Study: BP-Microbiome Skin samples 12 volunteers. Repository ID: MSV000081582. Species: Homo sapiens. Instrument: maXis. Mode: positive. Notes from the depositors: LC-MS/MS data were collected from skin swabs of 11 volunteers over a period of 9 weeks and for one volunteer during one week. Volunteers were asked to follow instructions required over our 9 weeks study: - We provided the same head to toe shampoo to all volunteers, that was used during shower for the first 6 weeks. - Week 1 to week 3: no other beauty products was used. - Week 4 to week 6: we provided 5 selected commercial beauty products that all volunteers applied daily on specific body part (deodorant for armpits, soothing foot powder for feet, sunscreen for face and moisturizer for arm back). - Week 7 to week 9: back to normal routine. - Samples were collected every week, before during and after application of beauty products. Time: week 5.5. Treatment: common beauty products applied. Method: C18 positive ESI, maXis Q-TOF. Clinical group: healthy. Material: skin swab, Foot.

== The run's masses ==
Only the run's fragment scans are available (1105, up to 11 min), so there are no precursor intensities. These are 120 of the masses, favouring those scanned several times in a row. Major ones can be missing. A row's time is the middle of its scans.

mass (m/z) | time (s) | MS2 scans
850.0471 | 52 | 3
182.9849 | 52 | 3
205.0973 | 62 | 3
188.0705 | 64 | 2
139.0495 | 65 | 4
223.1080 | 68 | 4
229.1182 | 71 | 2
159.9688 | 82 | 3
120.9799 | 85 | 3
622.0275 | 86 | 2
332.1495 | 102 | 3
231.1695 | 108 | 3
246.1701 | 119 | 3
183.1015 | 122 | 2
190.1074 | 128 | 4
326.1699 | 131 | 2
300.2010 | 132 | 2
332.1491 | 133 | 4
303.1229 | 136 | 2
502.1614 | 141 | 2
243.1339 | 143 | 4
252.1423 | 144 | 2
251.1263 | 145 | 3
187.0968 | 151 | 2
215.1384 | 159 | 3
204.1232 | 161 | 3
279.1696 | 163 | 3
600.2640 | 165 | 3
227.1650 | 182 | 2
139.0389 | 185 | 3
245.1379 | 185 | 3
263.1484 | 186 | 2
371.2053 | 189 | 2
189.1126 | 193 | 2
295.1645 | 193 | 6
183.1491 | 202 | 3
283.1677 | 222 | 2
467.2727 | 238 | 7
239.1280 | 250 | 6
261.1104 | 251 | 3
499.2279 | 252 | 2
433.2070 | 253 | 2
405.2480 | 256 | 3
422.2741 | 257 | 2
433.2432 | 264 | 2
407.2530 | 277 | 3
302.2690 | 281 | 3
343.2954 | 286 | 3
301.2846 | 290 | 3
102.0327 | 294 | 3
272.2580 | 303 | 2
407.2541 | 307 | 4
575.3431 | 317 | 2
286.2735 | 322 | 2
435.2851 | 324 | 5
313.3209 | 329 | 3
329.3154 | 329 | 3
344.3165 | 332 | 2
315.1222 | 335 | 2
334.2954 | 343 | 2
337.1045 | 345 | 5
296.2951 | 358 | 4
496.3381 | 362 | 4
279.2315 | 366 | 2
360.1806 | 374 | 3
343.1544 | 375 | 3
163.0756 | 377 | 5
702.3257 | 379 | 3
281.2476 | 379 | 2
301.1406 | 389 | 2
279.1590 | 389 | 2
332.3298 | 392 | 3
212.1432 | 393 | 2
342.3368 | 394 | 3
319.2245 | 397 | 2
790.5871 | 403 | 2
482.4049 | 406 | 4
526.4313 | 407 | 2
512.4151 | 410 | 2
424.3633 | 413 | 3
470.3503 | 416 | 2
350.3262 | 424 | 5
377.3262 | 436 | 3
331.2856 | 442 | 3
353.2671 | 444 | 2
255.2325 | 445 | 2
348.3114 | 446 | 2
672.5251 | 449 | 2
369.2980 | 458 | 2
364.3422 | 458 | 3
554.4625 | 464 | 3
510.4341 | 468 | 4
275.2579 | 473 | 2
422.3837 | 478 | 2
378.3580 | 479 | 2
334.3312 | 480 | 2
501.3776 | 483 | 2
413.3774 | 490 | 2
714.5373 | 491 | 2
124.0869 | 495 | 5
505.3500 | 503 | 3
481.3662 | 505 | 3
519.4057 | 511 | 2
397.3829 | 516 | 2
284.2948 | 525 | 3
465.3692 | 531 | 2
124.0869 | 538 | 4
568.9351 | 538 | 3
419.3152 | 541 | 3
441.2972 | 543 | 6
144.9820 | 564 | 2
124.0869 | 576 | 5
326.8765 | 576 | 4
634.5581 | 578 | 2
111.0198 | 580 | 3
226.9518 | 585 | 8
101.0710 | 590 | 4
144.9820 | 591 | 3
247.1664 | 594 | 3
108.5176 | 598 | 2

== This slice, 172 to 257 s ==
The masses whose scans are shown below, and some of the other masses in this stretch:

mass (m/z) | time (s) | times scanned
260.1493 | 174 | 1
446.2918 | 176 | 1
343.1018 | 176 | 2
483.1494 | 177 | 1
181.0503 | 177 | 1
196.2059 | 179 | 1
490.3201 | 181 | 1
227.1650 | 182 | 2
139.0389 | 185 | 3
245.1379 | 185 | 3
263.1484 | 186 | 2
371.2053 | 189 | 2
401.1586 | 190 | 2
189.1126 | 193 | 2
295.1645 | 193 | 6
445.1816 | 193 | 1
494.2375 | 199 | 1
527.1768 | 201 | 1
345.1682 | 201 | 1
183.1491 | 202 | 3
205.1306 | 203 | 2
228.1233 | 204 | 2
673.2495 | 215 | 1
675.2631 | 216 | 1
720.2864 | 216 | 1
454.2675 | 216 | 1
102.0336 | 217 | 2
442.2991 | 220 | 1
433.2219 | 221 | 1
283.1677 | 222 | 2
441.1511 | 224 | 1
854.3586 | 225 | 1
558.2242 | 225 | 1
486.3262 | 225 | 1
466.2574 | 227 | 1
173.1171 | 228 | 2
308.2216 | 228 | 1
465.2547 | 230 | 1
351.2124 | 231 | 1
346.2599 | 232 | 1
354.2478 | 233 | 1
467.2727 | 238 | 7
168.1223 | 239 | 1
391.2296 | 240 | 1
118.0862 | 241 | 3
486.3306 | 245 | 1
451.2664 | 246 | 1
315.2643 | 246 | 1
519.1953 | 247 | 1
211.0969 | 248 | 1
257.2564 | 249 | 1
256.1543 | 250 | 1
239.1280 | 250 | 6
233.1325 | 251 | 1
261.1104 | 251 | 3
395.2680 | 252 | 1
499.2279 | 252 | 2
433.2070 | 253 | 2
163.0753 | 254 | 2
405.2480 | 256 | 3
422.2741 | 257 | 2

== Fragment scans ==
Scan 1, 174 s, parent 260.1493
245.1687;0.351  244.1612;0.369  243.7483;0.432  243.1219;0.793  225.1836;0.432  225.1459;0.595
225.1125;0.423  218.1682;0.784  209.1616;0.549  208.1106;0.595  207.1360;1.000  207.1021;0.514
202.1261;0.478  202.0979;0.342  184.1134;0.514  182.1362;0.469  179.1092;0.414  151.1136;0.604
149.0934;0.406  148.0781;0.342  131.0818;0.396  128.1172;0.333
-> Tentative composition C12H22NO5+. Some main peaks are unassigned, so the spectrum may be mixed.

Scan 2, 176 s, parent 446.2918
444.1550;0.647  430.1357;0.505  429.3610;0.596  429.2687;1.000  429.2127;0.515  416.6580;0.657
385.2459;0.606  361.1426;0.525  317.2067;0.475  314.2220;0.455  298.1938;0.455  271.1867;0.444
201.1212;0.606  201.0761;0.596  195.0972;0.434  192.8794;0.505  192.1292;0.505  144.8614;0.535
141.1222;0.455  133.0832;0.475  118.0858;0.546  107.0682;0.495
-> Small ions: 118.0858 C5H12NO2+. No confident formula. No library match.

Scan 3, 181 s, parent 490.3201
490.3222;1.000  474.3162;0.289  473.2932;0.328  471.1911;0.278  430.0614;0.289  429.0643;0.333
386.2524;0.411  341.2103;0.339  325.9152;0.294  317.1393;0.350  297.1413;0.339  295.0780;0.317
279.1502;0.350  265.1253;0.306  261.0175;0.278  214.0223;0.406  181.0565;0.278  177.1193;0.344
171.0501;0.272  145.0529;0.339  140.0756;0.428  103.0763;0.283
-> Tentative composition C21H48NO11+. This scan alone may not settle the call. Some main peaks are unassigned, so the spectrum may be mixed.

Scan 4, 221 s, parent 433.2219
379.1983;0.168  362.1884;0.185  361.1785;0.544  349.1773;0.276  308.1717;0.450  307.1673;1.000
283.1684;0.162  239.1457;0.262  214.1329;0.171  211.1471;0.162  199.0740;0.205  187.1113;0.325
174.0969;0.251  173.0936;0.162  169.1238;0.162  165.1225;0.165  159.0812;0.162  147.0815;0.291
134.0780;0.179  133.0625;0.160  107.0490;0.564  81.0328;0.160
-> C24H33O7+; most likely C24H32O7 as [M+H]+. No structure assigned. Confidence 0.73.
Candidates for C24H32O7 [M+H]+, with the chance of each:
- 0.29 CCOC(=O)OC1(C(=O)CO)CCC2C3CCC4=CC(=O)C=CC4(C)C3C(O)CC21C
- 0.14 CCOC(=O)OCC(=O)C1(O)CCC2C3CCC4=CC(=O)C=CC4(C)C3C(O)CC21C
- 0.04 CCOC(=O)OC1(C(=O)OC)CCC2C3CCC4=CC(=O)C=CC4(C)C3C(O)CC21C
- 0.53 none of these
Annotated peaks:
- 361.1785: C24H25O3+
- 349.1773: C23H25O3+
- 307.1673: C21H23O2+
- 283.1684: C19H23O2+
- 211.1471: C16H19+
- 199.0740: C13H11O2+
- 187.1113: C13H15O+
- 159.0812: C11H11O+
- 147.0815: C10H11O+
- 107.0490: C7H7O+
- 81.0328: C5H5O+

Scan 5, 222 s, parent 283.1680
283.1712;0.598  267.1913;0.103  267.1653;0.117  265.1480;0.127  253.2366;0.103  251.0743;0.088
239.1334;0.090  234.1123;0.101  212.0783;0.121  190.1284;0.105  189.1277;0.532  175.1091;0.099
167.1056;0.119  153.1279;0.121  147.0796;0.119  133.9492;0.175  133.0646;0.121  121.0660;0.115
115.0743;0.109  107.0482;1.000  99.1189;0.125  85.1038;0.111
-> Tentative composition C19H23O2+. Confidence 0.54.
Annotated peaks:
- 283.1712: C19H23O2+ (precursor)
- 189.1277: C13H17O+
- 167.1056: C10H15O2+
- 153.1279: C10H17O+
- 147.0796: C10H11O+
- 133.0646: C9H9O+
- 121.0660: C8H9O+
- 115.0743: C6H11O2+
- 107.0482: C7H7O+

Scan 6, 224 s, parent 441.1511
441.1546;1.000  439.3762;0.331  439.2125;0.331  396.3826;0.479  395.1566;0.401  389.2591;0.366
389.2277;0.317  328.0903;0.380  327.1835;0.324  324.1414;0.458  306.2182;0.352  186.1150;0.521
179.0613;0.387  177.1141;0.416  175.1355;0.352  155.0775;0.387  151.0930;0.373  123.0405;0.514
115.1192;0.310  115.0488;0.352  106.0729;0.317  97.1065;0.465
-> Tentative composition C22H26NaO8+. Another ion of the same compound would help confirm this. Some main peaks are unassigned, so the spectrum may be mixed.

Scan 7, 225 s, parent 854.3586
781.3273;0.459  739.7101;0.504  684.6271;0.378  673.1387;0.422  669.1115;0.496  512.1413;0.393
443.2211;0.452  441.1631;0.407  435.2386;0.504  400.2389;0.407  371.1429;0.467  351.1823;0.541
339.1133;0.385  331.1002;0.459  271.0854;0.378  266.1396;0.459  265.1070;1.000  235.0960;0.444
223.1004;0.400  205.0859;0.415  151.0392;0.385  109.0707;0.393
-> Likely syringaresinol, COc1cc(C2OCC3C(c4cc(OC)c(O)c(OC)c4)OCC23)cc(OC)c1O or a close isomer (C22H26O8, [2M+NH4]+). Another ion of the same compound would help confirm this. Confidence 0.79.
Annotated peaks:
- 512.1413: C22H26NO13+
- 443.2211: C29H31O4+
- 435.2386: C24H35O7+
- 371.1429: C28H19O+
- 339.1133: C27H15+
- 331.1002: C14H19O9+
- 266.1396: C14H20NO4+
- 265.1070: C14H17O5+
- 235.0960: C13H15O4+
- 205.0859: C12H13O3+
- 151.0392: C8H7O3+

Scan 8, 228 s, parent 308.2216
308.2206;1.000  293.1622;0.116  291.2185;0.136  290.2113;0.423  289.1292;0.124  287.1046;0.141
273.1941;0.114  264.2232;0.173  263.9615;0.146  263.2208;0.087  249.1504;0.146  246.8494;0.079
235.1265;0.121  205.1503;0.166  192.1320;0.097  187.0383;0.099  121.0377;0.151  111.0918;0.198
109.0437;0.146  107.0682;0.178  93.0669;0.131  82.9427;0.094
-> Tentative composition C18H30NO3+. This scan alone may not settle the call.

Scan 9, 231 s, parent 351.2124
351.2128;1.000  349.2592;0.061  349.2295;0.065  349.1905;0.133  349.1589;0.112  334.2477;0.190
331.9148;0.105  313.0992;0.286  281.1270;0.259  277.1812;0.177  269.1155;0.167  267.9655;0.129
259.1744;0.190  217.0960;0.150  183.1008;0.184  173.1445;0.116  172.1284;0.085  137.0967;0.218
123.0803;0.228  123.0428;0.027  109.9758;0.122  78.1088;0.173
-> Tentative composition C18H32NaO5+. Another ion of the same compound would help confirm this. Some main peaks are unassigned, so the spectrum may be mixed.

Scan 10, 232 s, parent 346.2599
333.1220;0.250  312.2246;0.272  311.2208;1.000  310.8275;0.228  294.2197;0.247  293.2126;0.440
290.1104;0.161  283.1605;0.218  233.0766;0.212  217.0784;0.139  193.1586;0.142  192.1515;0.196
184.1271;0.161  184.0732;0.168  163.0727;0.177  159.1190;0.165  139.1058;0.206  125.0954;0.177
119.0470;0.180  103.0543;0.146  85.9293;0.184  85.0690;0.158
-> Tentative composition C18H36NO5+. Some main peaks are unassigned, so the spectrum may be mixed.

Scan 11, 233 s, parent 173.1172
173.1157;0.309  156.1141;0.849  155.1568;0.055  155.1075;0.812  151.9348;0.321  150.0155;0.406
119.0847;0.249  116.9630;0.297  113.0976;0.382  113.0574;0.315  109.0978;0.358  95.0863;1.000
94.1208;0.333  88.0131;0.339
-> Tentative composition C9H17O3+. Confidence 0.88.
Annotated peaks:
- 173.1157: C9H17O3+ (precursor)
- 155.1075: C9H15O2+
- 119.0847: C9H11+
- 95.0863: C7H11+

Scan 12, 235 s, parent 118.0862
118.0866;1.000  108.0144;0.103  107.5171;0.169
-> Tentative composition C5H12NO2+. This scan alone may not settle the call.

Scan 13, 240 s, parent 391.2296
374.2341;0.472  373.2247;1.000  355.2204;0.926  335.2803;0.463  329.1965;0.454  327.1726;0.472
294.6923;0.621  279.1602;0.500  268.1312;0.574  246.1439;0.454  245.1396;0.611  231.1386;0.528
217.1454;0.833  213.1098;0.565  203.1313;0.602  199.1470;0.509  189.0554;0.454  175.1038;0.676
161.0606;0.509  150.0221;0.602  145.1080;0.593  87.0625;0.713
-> Tentative composition C20H33F2O5+. This scan alone may not settle the call. Some main peaks are unassigned, so the spectrum may be mixed.

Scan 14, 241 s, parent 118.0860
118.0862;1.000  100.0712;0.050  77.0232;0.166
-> Composition C5H12NO2+; not identified further. This scan alone may not settle the call.

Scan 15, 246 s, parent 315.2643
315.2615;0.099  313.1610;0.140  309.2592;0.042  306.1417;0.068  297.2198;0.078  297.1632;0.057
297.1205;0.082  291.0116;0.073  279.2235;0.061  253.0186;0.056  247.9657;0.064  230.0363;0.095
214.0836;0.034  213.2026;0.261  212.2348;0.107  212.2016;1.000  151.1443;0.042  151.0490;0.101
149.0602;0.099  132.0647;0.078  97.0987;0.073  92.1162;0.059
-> Composition C17H35N2O3+; not identified further. This scan alone may not settle the call. Confidence 0.97.
Candidates for C17H34N2O3 [M+H]+, with the chance of each:
- 0.48 2-[3-(decanoylamino)propyl-dimethylazaniumyl]acetate, CCCCCCCCCC(=O)NCCC[N+](C)(C)CC(=O)[O-]
- 0.52 none of these
Annotated peaks:
- 315.2615: C17H35N2O3+ (precursor)
- 212.2016: C13H26NO+
- 149.0602: C9H9O2+
- 132.0647: C5H10NO3+

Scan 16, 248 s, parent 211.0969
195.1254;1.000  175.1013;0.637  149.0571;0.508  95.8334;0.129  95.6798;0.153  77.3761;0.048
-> Tentative composition C11H15O4+. This scan alone may not settle the call. Some main peaks are unassigned, so the spectrum may be mixed.

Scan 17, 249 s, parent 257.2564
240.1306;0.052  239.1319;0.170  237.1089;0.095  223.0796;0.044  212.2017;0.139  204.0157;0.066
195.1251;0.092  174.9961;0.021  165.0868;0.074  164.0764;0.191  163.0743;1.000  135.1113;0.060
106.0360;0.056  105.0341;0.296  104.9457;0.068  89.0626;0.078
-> Composition C15H33N2O+; not identified further. This scan alone may not settle the call. Some main peaks are unassigned, so the spectrum may be mixed.

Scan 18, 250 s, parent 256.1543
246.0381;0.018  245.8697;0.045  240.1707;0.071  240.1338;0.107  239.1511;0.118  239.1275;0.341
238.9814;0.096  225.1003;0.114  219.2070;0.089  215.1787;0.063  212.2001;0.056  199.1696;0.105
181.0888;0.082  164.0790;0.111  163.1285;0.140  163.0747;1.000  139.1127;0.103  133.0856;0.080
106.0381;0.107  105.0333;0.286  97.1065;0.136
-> Tentative composition C13H22NO4+. Confidence 0.55.
Annotated peaks:
- 239.1275: C13H19O4+
- 163.0747: C10H11O2+
- 139.1127: C9H15O+
- 133.0856: C6H13O3+
- 105.0333: C7H5O+

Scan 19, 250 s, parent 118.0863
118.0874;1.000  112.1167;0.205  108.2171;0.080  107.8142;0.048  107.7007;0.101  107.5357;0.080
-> Tentative composition C5H12NO2+. This scan alone may not settle the call.

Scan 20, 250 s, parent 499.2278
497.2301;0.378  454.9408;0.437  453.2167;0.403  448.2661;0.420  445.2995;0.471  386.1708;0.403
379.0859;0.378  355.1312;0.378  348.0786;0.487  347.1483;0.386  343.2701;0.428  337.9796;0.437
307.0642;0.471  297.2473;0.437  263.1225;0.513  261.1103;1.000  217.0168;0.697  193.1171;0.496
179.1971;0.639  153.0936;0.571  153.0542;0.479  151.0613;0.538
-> Tentative composition C26H36NaO8+. Another ion of the same compound would help confirm this. Some main peaks are unassigned, so the spectrum may be mixed.

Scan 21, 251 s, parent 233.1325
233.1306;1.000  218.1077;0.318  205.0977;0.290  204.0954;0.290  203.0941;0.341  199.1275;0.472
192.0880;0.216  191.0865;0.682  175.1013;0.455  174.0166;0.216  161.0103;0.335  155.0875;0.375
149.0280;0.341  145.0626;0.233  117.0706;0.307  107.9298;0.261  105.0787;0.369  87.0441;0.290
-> Composition C18H17+; not identified further. This scan alone may not settle the call.

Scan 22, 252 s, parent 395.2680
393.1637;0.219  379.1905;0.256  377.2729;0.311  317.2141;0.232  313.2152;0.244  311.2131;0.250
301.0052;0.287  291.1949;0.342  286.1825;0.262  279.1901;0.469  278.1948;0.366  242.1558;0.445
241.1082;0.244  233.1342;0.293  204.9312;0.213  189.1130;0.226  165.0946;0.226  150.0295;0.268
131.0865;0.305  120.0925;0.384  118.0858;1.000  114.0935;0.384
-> Small ions: 131.0865 C10H11+, 118.0858 C5H12NO2+. No confident formula. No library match.

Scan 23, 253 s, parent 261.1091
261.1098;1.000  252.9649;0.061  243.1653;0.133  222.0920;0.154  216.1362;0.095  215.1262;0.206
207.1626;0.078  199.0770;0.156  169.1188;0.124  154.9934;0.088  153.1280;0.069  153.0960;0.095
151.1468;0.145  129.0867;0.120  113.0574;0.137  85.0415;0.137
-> Tentative composition C13H18NaO4+. This scan alone may not settle the call.

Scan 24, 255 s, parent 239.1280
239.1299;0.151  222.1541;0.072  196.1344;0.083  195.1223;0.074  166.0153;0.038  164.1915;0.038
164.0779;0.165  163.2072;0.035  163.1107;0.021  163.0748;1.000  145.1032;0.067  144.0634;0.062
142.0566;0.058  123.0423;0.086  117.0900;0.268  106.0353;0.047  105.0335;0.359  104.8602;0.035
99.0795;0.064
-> C13H19O4+; most likely C13H18O4 as [M+H]+. No structure assigned. This scan alone may not settle the call. Confidence 0.87.
Candidates for C13H18O4 [M+H]+, with the chance of each:
- 0.37 1-(2-hydroxypropoxy)propan-2-yl benzoate, CC(O)COCC(C)OC(=O)c1ccccc1
- 0.08 1-(1-hydroxypropan-2-yloxy)propan-2-yl benzoate, CC(CO)OCC(C)OC(=O)c1ccccc1
- 0.55 none of these
Annotated peaks:
- 239.1299: C13H19O4+ (precursor)
- 163.0748: C10H11O2+
- 117.0900: C6H13O2+
- 105.0335: C7H5O+
- 99.0795: C6H11O+

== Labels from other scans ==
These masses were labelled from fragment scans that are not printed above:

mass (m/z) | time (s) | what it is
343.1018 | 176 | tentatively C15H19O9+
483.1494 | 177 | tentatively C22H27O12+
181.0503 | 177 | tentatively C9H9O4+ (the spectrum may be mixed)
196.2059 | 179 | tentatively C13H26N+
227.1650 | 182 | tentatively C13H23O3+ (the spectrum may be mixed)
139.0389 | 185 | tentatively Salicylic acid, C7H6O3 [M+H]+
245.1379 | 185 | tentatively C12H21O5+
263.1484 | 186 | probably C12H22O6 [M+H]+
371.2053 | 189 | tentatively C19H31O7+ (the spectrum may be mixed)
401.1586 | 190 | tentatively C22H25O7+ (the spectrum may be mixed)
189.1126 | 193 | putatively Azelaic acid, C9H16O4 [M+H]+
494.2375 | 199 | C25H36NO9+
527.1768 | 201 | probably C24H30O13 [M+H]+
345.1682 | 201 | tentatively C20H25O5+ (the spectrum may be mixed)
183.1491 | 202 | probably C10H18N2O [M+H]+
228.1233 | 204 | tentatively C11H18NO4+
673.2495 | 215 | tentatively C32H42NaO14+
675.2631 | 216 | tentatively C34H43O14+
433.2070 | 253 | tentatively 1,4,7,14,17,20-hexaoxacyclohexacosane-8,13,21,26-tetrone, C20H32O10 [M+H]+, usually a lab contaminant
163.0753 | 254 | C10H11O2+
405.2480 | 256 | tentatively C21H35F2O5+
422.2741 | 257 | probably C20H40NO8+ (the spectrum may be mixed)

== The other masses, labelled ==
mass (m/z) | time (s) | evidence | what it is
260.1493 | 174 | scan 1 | tentatively C12H22NO5+ (the spectrum may be mixed)
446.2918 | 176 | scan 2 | unassigned
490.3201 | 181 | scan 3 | tentatively C21H48NO11+ (the spectrum may be mixed)
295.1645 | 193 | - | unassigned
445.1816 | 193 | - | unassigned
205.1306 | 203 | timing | probably [M+Na]+ of the molecule that gives 183.1491 (C10H18N2O)
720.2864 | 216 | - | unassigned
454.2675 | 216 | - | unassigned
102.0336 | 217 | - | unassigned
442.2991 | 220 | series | probably an ethoxylated polymer, in a series with steps of C2H4O
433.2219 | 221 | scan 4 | probably C24H32O7 [M+H]+
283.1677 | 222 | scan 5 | tentatively C19H23O2+
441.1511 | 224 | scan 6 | tentatively C22H26NaO8+ (the spectrum may be mixed)
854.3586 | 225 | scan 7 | likely syringaresinol or an isomer, C22H26O8 [2M+NH4]+
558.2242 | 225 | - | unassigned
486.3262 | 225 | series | probably an ethoxylated polymer, in a series with steps of C2H4O
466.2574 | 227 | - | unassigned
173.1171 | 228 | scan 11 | tentatively C9H17O3+
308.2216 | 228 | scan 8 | tentatively C18H30NO3+
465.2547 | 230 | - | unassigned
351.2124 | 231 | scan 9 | tentatively C18H32NaO5+ (the spectrum may be mixed)
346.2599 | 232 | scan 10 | tentatively C18H36NO5+ (the spectrum may be mixed)
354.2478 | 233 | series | probably an ethoxylated polymer, in a series with steps of C2H4O
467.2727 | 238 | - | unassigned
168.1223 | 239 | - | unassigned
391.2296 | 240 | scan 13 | tentatively C20H33F2O5+ (the spectrum may be mixed)
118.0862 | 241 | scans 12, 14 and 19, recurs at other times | tentatively C5H12NO2+ (perhaps background, or a peak's tail)
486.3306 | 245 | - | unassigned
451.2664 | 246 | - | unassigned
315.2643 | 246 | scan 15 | probably C17H35N2O3+
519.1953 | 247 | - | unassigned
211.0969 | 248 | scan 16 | tentatively C11H15O4+ (the spectrum may be mixed)
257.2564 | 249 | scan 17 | probably C15H33N2O+ (the spectrum may be mixed)
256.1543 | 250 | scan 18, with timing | probably [M+NH4]+ of the molecule that gives 239.1280 (C13H18O4)
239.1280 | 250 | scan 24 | probably C13H18O4 [M+H]+
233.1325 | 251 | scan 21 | probably C18H17+
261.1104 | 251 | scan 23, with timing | probably [M+Na]+ of the molecule that gives 239.1280 (C13H18O4)
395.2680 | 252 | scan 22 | unassigned
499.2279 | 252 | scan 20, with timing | probably [2M+Na]+ of the molecule that gives 239.1280 (C13H18O4)

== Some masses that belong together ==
- At 202 s, 2 masses probably come from one molecule, C10H18N2O: 183.1491 [M+H]+ and 205.1306 [M+Na]+.
- At 250 s, 4 masses probably come from one molecule, C13H18O4: 239.1280 [M+H]+, 261.1104 [M+Na]+, 256.1543 [M+NH4]+ and 499.2279 [2M+Na]+.